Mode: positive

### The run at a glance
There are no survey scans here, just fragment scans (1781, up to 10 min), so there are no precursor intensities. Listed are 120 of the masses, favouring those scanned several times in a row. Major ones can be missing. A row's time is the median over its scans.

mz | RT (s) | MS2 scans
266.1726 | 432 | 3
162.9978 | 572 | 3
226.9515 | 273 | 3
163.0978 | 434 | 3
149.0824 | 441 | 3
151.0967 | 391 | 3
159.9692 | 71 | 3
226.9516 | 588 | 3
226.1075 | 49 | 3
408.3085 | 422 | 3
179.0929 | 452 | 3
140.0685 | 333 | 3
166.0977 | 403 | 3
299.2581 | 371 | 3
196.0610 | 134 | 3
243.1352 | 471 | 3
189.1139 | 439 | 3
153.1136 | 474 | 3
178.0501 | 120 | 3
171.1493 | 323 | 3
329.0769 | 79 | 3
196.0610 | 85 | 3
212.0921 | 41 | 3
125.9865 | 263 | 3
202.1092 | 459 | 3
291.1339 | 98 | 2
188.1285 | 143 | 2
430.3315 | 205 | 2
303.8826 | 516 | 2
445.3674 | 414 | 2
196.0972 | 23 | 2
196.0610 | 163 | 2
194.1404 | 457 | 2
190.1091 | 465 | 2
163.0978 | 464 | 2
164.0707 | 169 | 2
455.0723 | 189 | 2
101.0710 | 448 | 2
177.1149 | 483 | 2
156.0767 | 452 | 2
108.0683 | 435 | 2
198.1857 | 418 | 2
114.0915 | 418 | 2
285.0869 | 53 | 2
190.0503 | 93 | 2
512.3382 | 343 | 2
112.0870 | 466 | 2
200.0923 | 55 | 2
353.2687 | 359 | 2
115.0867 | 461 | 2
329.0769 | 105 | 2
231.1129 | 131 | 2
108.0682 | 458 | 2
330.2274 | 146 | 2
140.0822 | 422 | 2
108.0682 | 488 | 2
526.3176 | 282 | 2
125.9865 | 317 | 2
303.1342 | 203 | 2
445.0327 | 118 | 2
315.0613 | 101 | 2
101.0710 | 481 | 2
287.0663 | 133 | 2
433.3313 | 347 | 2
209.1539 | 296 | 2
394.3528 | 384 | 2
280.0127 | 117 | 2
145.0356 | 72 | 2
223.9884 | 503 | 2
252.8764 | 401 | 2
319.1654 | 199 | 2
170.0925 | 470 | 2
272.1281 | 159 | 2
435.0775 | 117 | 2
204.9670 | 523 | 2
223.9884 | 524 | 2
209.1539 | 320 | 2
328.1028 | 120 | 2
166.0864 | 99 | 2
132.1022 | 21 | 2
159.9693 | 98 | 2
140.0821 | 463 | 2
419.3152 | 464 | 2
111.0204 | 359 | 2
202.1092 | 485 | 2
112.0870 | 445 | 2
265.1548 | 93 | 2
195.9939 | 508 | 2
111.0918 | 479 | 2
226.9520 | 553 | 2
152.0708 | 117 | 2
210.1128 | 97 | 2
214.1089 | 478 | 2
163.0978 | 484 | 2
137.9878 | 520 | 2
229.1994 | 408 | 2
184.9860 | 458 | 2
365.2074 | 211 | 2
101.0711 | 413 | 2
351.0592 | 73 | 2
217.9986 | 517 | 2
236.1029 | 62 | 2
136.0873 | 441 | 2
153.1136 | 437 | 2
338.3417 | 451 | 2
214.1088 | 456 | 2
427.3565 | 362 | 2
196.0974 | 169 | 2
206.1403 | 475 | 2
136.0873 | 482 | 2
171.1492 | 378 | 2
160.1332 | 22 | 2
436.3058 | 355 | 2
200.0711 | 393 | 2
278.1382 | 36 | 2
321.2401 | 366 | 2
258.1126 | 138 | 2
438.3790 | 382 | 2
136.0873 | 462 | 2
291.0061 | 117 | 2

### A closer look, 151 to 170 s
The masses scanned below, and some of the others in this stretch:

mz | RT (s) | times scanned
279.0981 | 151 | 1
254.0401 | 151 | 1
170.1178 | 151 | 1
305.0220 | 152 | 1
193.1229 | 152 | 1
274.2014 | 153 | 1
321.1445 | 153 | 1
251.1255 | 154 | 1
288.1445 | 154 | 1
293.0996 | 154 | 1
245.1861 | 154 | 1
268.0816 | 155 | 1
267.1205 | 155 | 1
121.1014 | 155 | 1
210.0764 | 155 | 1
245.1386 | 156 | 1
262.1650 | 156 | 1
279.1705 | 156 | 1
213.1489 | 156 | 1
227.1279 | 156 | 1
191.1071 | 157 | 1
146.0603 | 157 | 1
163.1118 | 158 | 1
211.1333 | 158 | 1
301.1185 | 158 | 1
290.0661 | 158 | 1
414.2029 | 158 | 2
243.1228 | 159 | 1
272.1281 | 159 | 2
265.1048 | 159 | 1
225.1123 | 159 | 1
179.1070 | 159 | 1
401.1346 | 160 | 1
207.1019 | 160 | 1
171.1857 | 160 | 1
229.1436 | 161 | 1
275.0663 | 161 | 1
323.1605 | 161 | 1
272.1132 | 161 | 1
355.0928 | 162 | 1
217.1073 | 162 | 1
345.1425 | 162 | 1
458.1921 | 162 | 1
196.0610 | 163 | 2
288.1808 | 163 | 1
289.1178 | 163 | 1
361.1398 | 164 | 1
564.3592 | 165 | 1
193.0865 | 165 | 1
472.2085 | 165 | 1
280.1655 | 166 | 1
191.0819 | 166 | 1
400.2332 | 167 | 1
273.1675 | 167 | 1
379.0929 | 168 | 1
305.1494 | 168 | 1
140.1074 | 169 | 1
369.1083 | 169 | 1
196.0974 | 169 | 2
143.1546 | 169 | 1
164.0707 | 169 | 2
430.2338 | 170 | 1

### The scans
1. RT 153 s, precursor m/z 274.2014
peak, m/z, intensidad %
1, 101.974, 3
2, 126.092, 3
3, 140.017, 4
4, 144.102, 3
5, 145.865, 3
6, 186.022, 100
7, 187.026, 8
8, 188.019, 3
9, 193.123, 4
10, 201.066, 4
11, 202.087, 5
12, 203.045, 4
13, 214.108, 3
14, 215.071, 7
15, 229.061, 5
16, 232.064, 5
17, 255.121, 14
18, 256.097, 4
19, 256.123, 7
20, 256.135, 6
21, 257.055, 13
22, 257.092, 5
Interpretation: Best ion formula, uncertain: C14H28NO4+. Some main peaks are unassigned, so the spectrum may be mixed.

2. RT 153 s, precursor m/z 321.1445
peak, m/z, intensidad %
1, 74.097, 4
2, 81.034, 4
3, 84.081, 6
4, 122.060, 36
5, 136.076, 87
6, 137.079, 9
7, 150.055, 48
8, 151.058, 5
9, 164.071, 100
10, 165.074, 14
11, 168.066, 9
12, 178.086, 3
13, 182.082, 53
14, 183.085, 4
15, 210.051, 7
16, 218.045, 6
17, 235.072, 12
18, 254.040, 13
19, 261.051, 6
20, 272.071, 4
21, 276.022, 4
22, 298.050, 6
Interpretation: Best ion formula, uncertain: C16H21N2O5+. This spectrum alone may not be enough to confirm it. Confidence 0.65.
Annotated peaks: 235.072 C11H11N2O4+ (loss of C5H10O) | 218.045 C11H8NO4+ | 182.082 C9H12NO3+ | 168.066 C8H10NO3+ | 164.071 C9H10NO2+ | 150.055 C8H8NO2+ | 136.076 C8H10NO+ | 122.060 C7H8NO+ | 84.081 C5H10N+

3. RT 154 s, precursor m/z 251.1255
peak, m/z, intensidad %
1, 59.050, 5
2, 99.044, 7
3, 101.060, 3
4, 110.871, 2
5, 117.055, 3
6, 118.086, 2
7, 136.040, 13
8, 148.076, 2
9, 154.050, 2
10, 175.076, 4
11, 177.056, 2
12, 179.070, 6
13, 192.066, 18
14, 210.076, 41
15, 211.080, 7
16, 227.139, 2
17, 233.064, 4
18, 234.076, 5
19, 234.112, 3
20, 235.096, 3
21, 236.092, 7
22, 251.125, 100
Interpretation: The ion is C12H20NaO4+. This ion alone may not settle the call.

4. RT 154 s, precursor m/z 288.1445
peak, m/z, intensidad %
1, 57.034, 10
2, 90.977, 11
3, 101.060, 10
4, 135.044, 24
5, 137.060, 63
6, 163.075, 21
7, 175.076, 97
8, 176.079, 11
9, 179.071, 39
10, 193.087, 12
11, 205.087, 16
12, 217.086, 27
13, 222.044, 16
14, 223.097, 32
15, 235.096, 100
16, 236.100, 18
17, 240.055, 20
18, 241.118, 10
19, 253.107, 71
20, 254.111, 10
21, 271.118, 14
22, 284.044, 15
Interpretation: C13H22NO6+; most likely C13H18O6 as [M+NH4]+. No structure assigned. Confidence 0.93.
Annotated peaks: 271.118 C13H19O6+ (loss of NH3) | 253.107 C13H17O5+ (loss of H2O + NH3) | 235.096 C13H15O4+ (loss of 2 H2O + NH3) | 223.097 C12H15O4+ | 217.086 C13H13O3+ | 205.087 C12H13O3+ | 193.087 C11H13O3+ | 179.071 C10H11O3+ | 175.076 C11H11O2+ | 163.075 C10H11O2+ | 137.060 C8H9O2+ | 135.044 C8H7O2+ | 101.060 C5H9O2+ | 57.034 C3H5O+

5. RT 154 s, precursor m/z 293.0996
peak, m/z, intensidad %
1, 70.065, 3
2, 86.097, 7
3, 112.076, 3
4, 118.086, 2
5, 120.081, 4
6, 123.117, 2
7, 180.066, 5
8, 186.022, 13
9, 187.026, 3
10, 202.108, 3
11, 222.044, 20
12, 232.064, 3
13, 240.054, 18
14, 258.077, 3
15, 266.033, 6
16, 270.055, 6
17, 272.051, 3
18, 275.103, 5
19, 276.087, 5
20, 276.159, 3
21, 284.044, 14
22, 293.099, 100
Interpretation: Elutes with scan 4, and together they fit one molecule, C13H18O6, as [M+NH4]+ there and [M+Na]+ here. From this scan alone: Small ions: 123.117 C9H15+, 120.081 C8H10N+, 118.086 C5H12NO2+, 112.076 C6H10NO+, 86.097 C5H12N+, 70.065 C4H8N+.

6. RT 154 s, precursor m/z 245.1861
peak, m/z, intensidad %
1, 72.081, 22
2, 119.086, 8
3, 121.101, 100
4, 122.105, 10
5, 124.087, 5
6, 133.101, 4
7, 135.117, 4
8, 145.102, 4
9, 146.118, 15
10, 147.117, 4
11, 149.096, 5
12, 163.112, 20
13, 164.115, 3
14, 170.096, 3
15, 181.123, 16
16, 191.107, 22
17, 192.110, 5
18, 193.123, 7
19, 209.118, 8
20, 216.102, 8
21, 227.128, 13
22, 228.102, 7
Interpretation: C12H25N2O3+; most likely C12H24N2O3 as [M+H]+. No structure assigned. Confidence 0.92. Likely class: Carboxylic acids and derivatives. A better scan would help confirm this.
Annotated peaks: 181.123 C11H17O2+ | 163.112 C11H15O+ | 149.096 C10H13O+ | 147.117 C11H15+ | 146.118 C7H16NO2+ (loss of C5H9NO) | 145.102 C11H13+ | 121.101 C9H13+ | 119.086 C9H11+ | 72.081 C4H10N+

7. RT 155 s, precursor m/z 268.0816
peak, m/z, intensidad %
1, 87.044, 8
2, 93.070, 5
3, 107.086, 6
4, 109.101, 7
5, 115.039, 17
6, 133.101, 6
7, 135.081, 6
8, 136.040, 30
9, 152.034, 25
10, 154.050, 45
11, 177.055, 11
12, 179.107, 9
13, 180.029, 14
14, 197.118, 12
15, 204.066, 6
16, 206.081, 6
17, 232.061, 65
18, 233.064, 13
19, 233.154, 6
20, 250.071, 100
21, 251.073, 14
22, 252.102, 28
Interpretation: C12H14NO6+; most likely C12H13NO6 as [M+H]+. No structure assigned. Confidence 0.98. Likely class: Benzene and substituted derivatives.
Annotated peaks: 250.071 C12H12NO5+ (loss of H2O) | 232.061 C12H10NO4+ (loss of 2 H2O) | 206.081 C11H12NO3+ (loss of CH2O3) | 204.066 C11H10NO3+ (loss of CH2O2 + H2O) | 180.029 C8H6NO4+ (loss of C4H8O2) | 177.055 C10H9O3+ (loss of C2H5NO3) | 154.050 C7H8NO3+ | 152.034 C7H6NO3+ | 136.040 C7H6NO2+ | 135.081 C9H11O+ | 133.101 C10H13+ | 115.039 C5H7O3+ | 107.086 C8H11+ | 93.070 C7H9+ | 87.044 C4H7O2+

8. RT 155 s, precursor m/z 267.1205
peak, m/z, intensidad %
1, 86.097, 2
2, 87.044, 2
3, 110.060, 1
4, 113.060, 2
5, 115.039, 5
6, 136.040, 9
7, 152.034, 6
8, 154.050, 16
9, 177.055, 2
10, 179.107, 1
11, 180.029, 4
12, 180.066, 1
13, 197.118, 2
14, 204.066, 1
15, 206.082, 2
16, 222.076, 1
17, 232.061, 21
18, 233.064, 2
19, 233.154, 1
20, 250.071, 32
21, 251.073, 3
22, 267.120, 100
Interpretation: Best ion formula, uncertain: C12H20NaO5+. A better scan would help confirm this.

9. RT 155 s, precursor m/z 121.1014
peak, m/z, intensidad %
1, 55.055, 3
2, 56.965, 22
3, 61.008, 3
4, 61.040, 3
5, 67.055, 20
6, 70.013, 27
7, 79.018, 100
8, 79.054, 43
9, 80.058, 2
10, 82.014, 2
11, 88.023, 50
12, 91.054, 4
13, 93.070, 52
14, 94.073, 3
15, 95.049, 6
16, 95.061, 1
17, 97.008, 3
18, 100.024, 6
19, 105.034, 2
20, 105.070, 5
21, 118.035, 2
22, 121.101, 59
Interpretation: The ion is C9H13+. A better scan would help confirm this. Some main peaks are unassigned, so the spectrum may be mixed.

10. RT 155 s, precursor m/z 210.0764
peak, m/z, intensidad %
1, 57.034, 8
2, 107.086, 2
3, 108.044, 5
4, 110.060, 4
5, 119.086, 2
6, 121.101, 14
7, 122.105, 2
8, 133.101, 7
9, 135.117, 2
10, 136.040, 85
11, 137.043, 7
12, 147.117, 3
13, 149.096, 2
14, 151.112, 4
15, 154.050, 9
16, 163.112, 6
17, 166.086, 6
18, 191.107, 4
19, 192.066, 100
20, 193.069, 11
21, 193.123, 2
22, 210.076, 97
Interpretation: [M+H]+ of C10H11NO4, probably 2-hydroxy-5-(propanoylamino)benzoic acid, CCC(=O)Nc1ccc(O)c(C(=O)O)c1. Confidence 0.74. Likely class: Benzene and substituted derivatives.
Structure candidates for C10H11NO4 [M+H]+, most likely first: 2-hydroxy-5-(propanoylamino)benzoic acid, CCC(=O)Nc1ccc(O)c(C(=O)O)c1 74% | 5-amino-2-hydroxy-3-propanoylbenzoic acid, CCC(=O)c1cc(N)cc(C(=O)O)c1O 5% | none of these 21%
Annotated peaks: 210.076 precursor | 192.066 C10H10NO3+ (loss of H2O) | 166.086 C9H12NO2+ (loss of CO2) | 154.050 C7H8NO3+ (loss of C3H4O) | 136.040 C7H6NO2+ (loss of C3H6O2) | 108.044 C6H6NO+ | 57.034 C3H5O+

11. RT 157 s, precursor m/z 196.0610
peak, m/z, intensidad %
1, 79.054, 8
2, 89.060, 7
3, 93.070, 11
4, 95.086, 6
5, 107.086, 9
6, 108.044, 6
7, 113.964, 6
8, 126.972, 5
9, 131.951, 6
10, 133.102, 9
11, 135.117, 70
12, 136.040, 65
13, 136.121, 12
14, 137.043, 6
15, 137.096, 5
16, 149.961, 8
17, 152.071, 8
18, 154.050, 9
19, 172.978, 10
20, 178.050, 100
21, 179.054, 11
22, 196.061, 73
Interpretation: [M+H]+ of C9H9NO4; best candidate, uncertain: N-Acetyl Mesalazine, CC(=O)Nc1ccc(O)c(C(=O)O)c1. Confidence 0.50. Likely class: Benzene and substituted derivatives.
Structure candidates for C9H9NO4 [M+H]+, most likely first: N-Acetyl Mesalazine, CC(=O)Nc1ccc(O)c(C(=O)O)c1 50% | none of these 50%
Annotated peaks: 196.061 precursor | 178.050 C9H8NO3+ (loss of H2O) | 154.050 C7H8NO3+ (loss of C2H2O) | 152.071 C8H10NO2+ (loss of CO2) | 136.040 C7H6NO2+ (loss of C2H4O2) | 108.044 C6H6NO+ (loss of C3H4O3) | 93.070 C7H9+ | 79.054 C6H7+

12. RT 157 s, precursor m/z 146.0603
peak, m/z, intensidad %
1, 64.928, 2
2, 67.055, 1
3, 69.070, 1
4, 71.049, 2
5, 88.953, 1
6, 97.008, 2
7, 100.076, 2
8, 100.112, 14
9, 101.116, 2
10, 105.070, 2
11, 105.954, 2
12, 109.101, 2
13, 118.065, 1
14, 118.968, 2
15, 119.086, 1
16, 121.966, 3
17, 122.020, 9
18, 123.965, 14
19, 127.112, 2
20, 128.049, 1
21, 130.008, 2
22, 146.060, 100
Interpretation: Best ion formula, uncertain: C9H8NO+. A better scan would help confirm this.

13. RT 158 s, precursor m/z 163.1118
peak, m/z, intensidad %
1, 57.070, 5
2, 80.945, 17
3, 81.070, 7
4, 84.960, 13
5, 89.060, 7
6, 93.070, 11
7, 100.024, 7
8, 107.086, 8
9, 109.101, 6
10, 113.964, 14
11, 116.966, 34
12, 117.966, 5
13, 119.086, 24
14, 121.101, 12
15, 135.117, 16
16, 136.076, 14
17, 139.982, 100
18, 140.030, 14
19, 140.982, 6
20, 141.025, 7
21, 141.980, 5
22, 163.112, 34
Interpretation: Best ion formula, uncertain: C11H15O+. Some main peaks are unassigned, so the spectrum may be mixed.

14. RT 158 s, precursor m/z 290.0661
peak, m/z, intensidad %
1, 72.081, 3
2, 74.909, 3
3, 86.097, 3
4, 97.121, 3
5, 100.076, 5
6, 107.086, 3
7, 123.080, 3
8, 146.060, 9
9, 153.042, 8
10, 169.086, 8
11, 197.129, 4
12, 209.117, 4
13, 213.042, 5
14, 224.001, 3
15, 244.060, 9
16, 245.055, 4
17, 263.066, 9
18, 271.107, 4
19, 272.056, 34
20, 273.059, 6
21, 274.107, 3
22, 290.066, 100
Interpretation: The ion is C14H12NO6+. Confidence 0.93.
Structure candidates, most likely first: Narciclasine, O=C1NC2C(=CC(O)C(O)C2O)c2cc3c(c(O)c21)OCO3 as [M+H-H2O]+ 7% | Cc1c(O)c2c(c3c1OC(C)(O)C3=O)C(=O)C=C(N)C2=O as [M+H]+ 4% | none of these 89%
Annotated peaks: 290.066 precursor | 272.056 C14H10NO5+ (loss of H2O) | 244.060 C13H10NO4+ (loss of CH2O2) | 213.042 C12H7NO3+• | 153.042 C7H7NO3+• | 146.060 C9H8NO+

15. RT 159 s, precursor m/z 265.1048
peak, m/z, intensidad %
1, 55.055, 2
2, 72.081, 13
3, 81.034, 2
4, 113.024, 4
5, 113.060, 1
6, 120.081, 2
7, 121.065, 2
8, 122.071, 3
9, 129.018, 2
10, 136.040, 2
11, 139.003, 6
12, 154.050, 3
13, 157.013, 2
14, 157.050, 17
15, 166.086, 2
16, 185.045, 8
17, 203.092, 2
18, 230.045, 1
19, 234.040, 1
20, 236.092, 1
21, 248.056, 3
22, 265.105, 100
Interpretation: C12H18NaO5+; most likely C12H18O5 as [M+Na]+. No structure assigned. This ion alone may not settle the call. Confidence 0.85.
Annotated peaks: 265.105 precursor | 203.092 C9H15O5+ (loss of C3H3Na) | 185.045 C8H9O5+ (loss of C4H9Na) | 157.050 C7H9O4+ | 157.013 C6H5O5+ | 129.018 C5H5O4+ | 121.065 C8H9O+ | 113.060 C6H9O2+ | 113.024 C5H5O3+ | 81.034 C5H5O+ | 55.055 C4H7+

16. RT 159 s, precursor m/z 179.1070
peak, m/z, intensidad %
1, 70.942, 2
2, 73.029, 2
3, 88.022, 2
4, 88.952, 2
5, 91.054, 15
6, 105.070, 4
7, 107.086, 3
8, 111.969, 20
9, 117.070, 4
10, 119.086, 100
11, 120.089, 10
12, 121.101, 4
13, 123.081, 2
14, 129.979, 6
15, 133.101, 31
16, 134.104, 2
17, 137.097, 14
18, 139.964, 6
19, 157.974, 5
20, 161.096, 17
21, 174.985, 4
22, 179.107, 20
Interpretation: C11H15O2+; most likely C11H14O2 as [M+H]+. No structure assigned. Confidence 0.78.
Annotated peaks: 179.107 precursor | 161.096 C11H13O+ (loss of H2O) | 137.097 C9H13O+ (loss of C2H2O) | 133.101 C10H13+ (loss of CH2O2) | 121.101 C9H13+ (loss of C2H2O2) | 119.086 C9H11+ (loss of C2H4O2) | 91.054 C7H7+ (loss of C4H8O2)

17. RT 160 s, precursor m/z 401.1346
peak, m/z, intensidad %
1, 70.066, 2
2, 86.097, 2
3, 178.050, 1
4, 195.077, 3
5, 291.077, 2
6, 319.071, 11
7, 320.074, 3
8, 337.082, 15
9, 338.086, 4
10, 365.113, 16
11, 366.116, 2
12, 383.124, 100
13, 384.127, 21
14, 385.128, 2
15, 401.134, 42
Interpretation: Formula C20H20N2O7 ([M+H]+), rings plus double bonds: 12. No structure assigned.
Annotated peaks: 401.134 precursor | 383.124 C20H19N2O6+ (loss of H2O) | 365.113 C20H17N2O5+ (loss of 2 H2O) | 337.082 C18H13N2O5+ | 319.071 C18H11N2O4+

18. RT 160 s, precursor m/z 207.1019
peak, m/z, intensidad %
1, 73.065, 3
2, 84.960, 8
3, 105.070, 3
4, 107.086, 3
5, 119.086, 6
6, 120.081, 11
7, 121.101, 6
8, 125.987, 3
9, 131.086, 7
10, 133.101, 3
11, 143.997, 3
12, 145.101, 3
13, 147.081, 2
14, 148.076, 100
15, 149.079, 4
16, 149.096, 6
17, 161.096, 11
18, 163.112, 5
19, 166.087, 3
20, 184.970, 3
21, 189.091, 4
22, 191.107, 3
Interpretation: Losses from the precursor: CH2O2 to 161.096. Small ions: 149.096 C10H13O+, 131.086 C10H11+, 121.101 C9H13+, 119.086 C9H11+.

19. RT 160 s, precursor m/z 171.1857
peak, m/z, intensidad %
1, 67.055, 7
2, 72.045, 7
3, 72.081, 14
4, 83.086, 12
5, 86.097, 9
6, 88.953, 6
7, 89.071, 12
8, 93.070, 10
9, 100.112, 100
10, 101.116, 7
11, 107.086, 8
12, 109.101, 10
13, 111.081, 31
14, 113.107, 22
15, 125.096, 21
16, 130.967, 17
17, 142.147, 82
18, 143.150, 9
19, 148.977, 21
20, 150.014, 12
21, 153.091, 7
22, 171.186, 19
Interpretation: C10H23N2+; most likely C10H22N2 as [M+H]+. No structure assigned. Confidence 0.82.
Annotated peaks: 171.186 precursor | 113.107 C6H13N2+ (loss of C4H10) | 100.112 C6H14N+ (loss of C4H9N) | 93.070 C7H9+ | 86.097 C5H12N+ (loss of C5H11N) | 83.086 C6H11+ (loss of C4H12N2) | 72.081 C4H10N+ (loss of C6H13N) | 67.055 C5H7+

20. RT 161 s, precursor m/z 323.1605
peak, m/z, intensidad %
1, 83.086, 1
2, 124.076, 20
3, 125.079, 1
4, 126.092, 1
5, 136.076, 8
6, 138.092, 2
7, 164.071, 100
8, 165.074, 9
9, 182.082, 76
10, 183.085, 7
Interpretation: Best ion formula, uncertain: C16H23N2O5+. Confidence 0.51.
Annotated peaks: 182.082 C9H12NO3+ | 164.071 C9H10NO2+ | 136.076 C8H10NO+ | 124.076 C7H10NO+

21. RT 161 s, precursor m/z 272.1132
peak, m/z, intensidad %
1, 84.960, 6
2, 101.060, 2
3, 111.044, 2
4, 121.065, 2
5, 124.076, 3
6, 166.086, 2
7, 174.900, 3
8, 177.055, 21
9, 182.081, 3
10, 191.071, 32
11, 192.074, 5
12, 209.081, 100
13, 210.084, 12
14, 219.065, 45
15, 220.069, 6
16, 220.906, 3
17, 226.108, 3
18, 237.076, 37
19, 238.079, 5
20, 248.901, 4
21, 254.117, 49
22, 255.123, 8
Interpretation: C12H18NO6+; most likely C12H14O6 as [M+NH4]+. No structure assigned. Confidence 0.96.
Annotated peaks: 237.076 C12H13O5+ (loss of H2O + NH3) | 219.065 C12H11O4+ (loss of 2 H2O + NH3) | 209.081 C11H13O4+ (loss of CH5NO2) | 191.071 C11H11O3+ | 177.055 C10H9O3+

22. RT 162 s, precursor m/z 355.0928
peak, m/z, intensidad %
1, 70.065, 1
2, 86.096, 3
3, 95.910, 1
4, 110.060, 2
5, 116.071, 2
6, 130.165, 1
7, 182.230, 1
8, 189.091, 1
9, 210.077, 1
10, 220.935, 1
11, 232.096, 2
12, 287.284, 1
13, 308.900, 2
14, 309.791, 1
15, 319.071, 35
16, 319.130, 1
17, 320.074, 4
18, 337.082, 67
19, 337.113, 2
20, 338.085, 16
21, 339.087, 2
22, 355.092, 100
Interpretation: Losses from the precursor: H2O to 337.082, 2 H2O to 319.071. Ranked ion formulas (unconfirmed): C18H15N2O6+, score 0.81. If right, neutral C18H14N2O6, [M+H]+. Assuming C18H15N2O6+: assigned product ions: 337.082 C18H13N2O5+, 319.071 C18H11N2O4+.

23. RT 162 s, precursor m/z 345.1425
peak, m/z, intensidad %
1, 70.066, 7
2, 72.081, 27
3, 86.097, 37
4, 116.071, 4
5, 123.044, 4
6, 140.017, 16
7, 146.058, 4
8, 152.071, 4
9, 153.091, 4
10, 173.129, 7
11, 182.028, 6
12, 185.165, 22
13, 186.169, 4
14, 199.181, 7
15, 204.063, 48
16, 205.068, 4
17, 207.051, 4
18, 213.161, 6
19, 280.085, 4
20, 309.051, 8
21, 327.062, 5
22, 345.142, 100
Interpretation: Best ion formula, uncertain: C16H22N2NaO5+. This ion alone may not settle the call. Confidence 0.69.
Annotated peaks: 345.142 precursor | 204.063 C9H11NNaO3+ | 173.129 C8H17N2O2+ | 153.091 C9H13O2+ | 152.071 C8H10NO2+ | 146.058 C7H9NNaO+ | 123.044 C7H7O2+ | 116.071 C5H10NO2+ | 86.097 C5H12N+ | 72.081 C4H10N+ | 70.066 C4H8N+

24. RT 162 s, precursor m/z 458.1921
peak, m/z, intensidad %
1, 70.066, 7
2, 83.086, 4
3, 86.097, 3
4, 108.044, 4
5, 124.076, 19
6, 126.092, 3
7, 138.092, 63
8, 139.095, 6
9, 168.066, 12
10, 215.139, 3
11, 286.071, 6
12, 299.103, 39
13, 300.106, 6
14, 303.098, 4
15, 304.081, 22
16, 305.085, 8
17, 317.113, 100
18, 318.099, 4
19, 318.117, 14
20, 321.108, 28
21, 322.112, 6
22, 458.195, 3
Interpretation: Best ion formula, uncertain: C23H28N3O7+. Confidence 0.82.
Annotated peaks: 458.195 precursor | 321.108 C15H17N2O6+ | 317.113 C16H17N2O5+ | 304.081 C15H14NO6+ | 303.098 C15H15N2O5+ | 299.103 C16H15N2O4+ | 286.071 C15H12NO5+ | 168.066 C8H10NO3+ | 138.092 C8H12NO+ | 124.076 C7H10NO+ | 83.086 C6H11+ | 70.066 C4H8N+

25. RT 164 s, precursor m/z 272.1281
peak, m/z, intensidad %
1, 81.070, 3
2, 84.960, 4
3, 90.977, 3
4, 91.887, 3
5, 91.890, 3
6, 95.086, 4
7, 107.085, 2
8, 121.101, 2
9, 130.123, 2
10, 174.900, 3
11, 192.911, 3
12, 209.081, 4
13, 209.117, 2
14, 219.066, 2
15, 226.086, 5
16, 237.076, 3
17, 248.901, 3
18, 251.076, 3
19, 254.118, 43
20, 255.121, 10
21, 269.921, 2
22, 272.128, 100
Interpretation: C16H18NO3+; most likely C16H17NO3 as [M+H]+. No structure assigned. Confidence 0.78.
Structure candidates for C16H17NO3 [M+H]+, most likely first: CCn1cc(C(=O)O)c(=O)c2cc3c(cc21)CCCC3 14% | O=c1oc2c3c4c(cc2cc1CO)CCCN4CCC3 6% | Cc1cc(C)c2c(=O)c(C(=O)O)cn3c2c1CCC3C 4% | none of these 76%
Annotated peaks: 272.128 precursor | 254.118 C16H16NO2+ (loss of H2O) | 226.086 C14H12NO2+ (loss of C2H6O) | 121.101 C9H13+ | 107.085 C8H11+ | 95.086 C7H11+ | 81.070 C6H9+

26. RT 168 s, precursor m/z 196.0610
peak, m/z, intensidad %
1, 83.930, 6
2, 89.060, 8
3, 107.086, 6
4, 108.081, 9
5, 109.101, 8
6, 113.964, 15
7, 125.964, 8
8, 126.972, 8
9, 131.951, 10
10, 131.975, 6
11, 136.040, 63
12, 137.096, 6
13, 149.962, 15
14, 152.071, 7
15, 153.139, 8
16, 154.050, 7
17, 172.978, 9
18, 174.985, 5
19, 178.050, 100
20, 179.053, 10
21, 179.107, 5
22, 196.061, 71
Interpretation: [M+H]+ of C9H9NO4; best candidate, uncertain: N-Acetyl Mesalazine, CC(=O)Nc1ccc(O)c(C(=O)O)c1. Confidence 0.52. Likely class: Benzene and substituted derivatives.
Structure candidates for C9H9NO4 [M+H]+, most likely first: N-Acetyl Mesalazine, CC(=O)Nc1ccc(O)c(C(=O)O)c1 52% | none of these 48%
Annotated peaks: 196.061 precursor | 178.050 C9H8NO3+ (loss of H2O) | 154.050 C7H8NO3+ (loss of C2H2O) | 152.071 C8H10NO2+ (loss of CO2) | 136.040 C7H6NO2+ (loss of C2H4O2) | 108.081 C7H10N+ (loss of C2O4)

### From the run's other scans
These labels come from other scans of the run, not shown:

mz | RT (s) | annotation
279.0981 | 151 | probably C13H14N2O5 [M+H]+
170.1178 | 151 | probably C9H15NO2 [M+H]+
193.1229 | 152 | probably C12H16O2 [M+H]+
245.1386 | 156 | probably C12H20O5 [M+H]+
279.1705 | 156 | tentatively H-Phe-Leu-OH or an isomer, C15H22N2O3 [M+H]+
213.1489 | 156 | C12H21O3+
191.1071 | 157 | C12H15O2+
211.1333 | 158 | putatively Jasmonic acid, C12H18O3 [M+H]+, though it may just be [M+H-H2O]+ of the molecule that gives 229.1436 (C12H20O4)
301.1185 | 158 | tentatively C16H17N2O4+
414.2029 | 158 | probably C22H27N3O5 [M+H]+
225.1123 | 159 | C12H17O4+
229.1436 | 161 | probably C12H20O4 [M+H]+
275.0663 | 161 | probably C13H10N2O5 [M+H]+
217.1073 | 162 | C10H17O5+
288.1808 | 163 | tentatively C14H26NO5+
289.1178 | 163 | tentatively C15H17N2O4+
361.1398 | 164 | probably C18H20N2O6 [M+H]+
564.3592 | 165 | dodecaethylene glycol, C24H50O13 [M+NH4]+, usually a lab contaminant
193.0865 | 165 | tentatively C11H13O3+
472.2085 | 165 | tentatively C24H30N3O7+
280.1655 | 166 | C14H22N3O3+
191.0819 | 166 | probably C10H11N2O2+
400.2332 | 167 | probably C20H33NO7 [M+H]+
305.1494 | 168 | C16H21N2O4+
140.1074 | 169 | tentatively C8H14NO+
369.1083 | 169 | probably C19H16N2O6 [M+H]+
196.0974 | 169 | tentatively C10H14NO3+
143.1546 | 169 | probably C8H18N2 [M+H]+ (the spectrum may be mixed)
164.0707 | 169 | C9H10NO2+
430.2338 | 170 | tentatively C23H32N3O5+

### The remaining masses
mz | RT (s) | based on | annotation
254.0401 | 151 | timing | probably [M+2Na-H]+ of the molecule that gives 210.0764 (likely 2-hydroxy-5-(propanoylamino)benzoic acid)
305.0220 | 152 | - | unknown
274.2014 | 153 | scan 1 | tentatively C14H28NO4+ (the spectrum may be mixed)
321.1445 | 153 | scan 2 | tentatively C16H21N2O5+
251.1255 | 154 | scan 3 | probably C12H20NaO4+
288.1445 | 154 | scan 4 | probably C13H18O6 [M+NH4]+
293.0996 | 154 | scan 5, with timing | probably [M+Na]+ of the molecule that gives 288.1445 (C13H18O6)
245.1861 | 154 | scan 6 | probably C12H24N2O3 [M+H]+
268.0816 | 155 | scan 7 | probably C12H13NO6 [M+H]+
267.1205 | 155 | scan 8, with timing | probably [M+Na]+ of the molecule that gives 245.1386 (C12H20O5)
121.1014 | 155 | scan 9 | probably C9H13+ (the spectrum may be mixed)
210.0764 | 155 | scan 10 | likely 2-hydroxy-5-(propanoylamino)benzoic acid, C10H11NO4 [M+H]+
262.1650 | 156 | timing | probably [M+NH4]+ of the molecule that gives 245.1386 (C12H20O5)
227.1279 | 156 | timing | probably [M+H-H2O]+ of the molecule that gives 245.1386 (C12H20O5)
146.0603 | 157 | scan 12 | tentatively C9H8NO+
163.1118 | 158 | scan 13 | tentatively C11H15O+ (the spectrum may be mixed)
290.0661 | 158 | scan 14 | C14H12NO6+
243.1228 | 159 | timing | probably [M+H]+ of the molecule that gives 265.1048 (C12H18O5)
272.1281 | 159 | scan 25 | probably C16H17NO3 [M+H]+
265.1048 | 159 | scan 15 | probably C12H18O5 [M+Na]+
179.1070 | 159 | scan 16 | probably C11H14O2 [M+H]+
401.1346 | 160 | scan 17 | probably C20H20N2O7 [M+H]+
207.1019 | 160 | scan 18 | unknown
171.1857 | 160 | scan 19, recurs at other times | probably C10H22N2 [M+H]+ (perhaps background, or a peak's tail)
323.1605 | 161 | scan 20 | tentatively C16H23N2O5+
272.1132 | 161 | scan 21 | probably C12H14O6 [M+NH4]+
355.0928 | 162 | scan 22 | unknown
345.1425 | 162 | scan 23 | tentatively C16H22N2NaO5+
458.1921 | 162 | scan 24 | tentatively C23H28N3O7+
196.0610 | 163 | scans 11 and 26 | tentatively N-Acetyl Mesalazine, C9H9NO4 [M+H]+
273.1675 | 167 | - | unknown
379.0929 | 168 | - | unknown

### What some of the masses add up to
- At 154 s, 2 masses probably come from one molecule, C13H18O6: 288.1445 [M+NH4]+ and 293.0996 [M+Na]+.
- At 155 s, 2 masses probably come from one molecule, likely 2-hydroxy-5-(propanoylamino)benzoic acid (C10H11NO4): 210.0764 [M+H]+ and 254.0401 [M+2Na-H]+.
- At 156 s, 4 masses probably come from one molecule, C12H20O5: 245.1386 [M+H]+, 267.1205 [M+Na]+, 262.1650 [M+NH4]+ and 227.1279 [M+H-H2O]+.
- At 159 s, 2 masses probably come from one molecule, C12H18O5: 265.1048 [M+Na]+ and 243.1228 [M+H]+.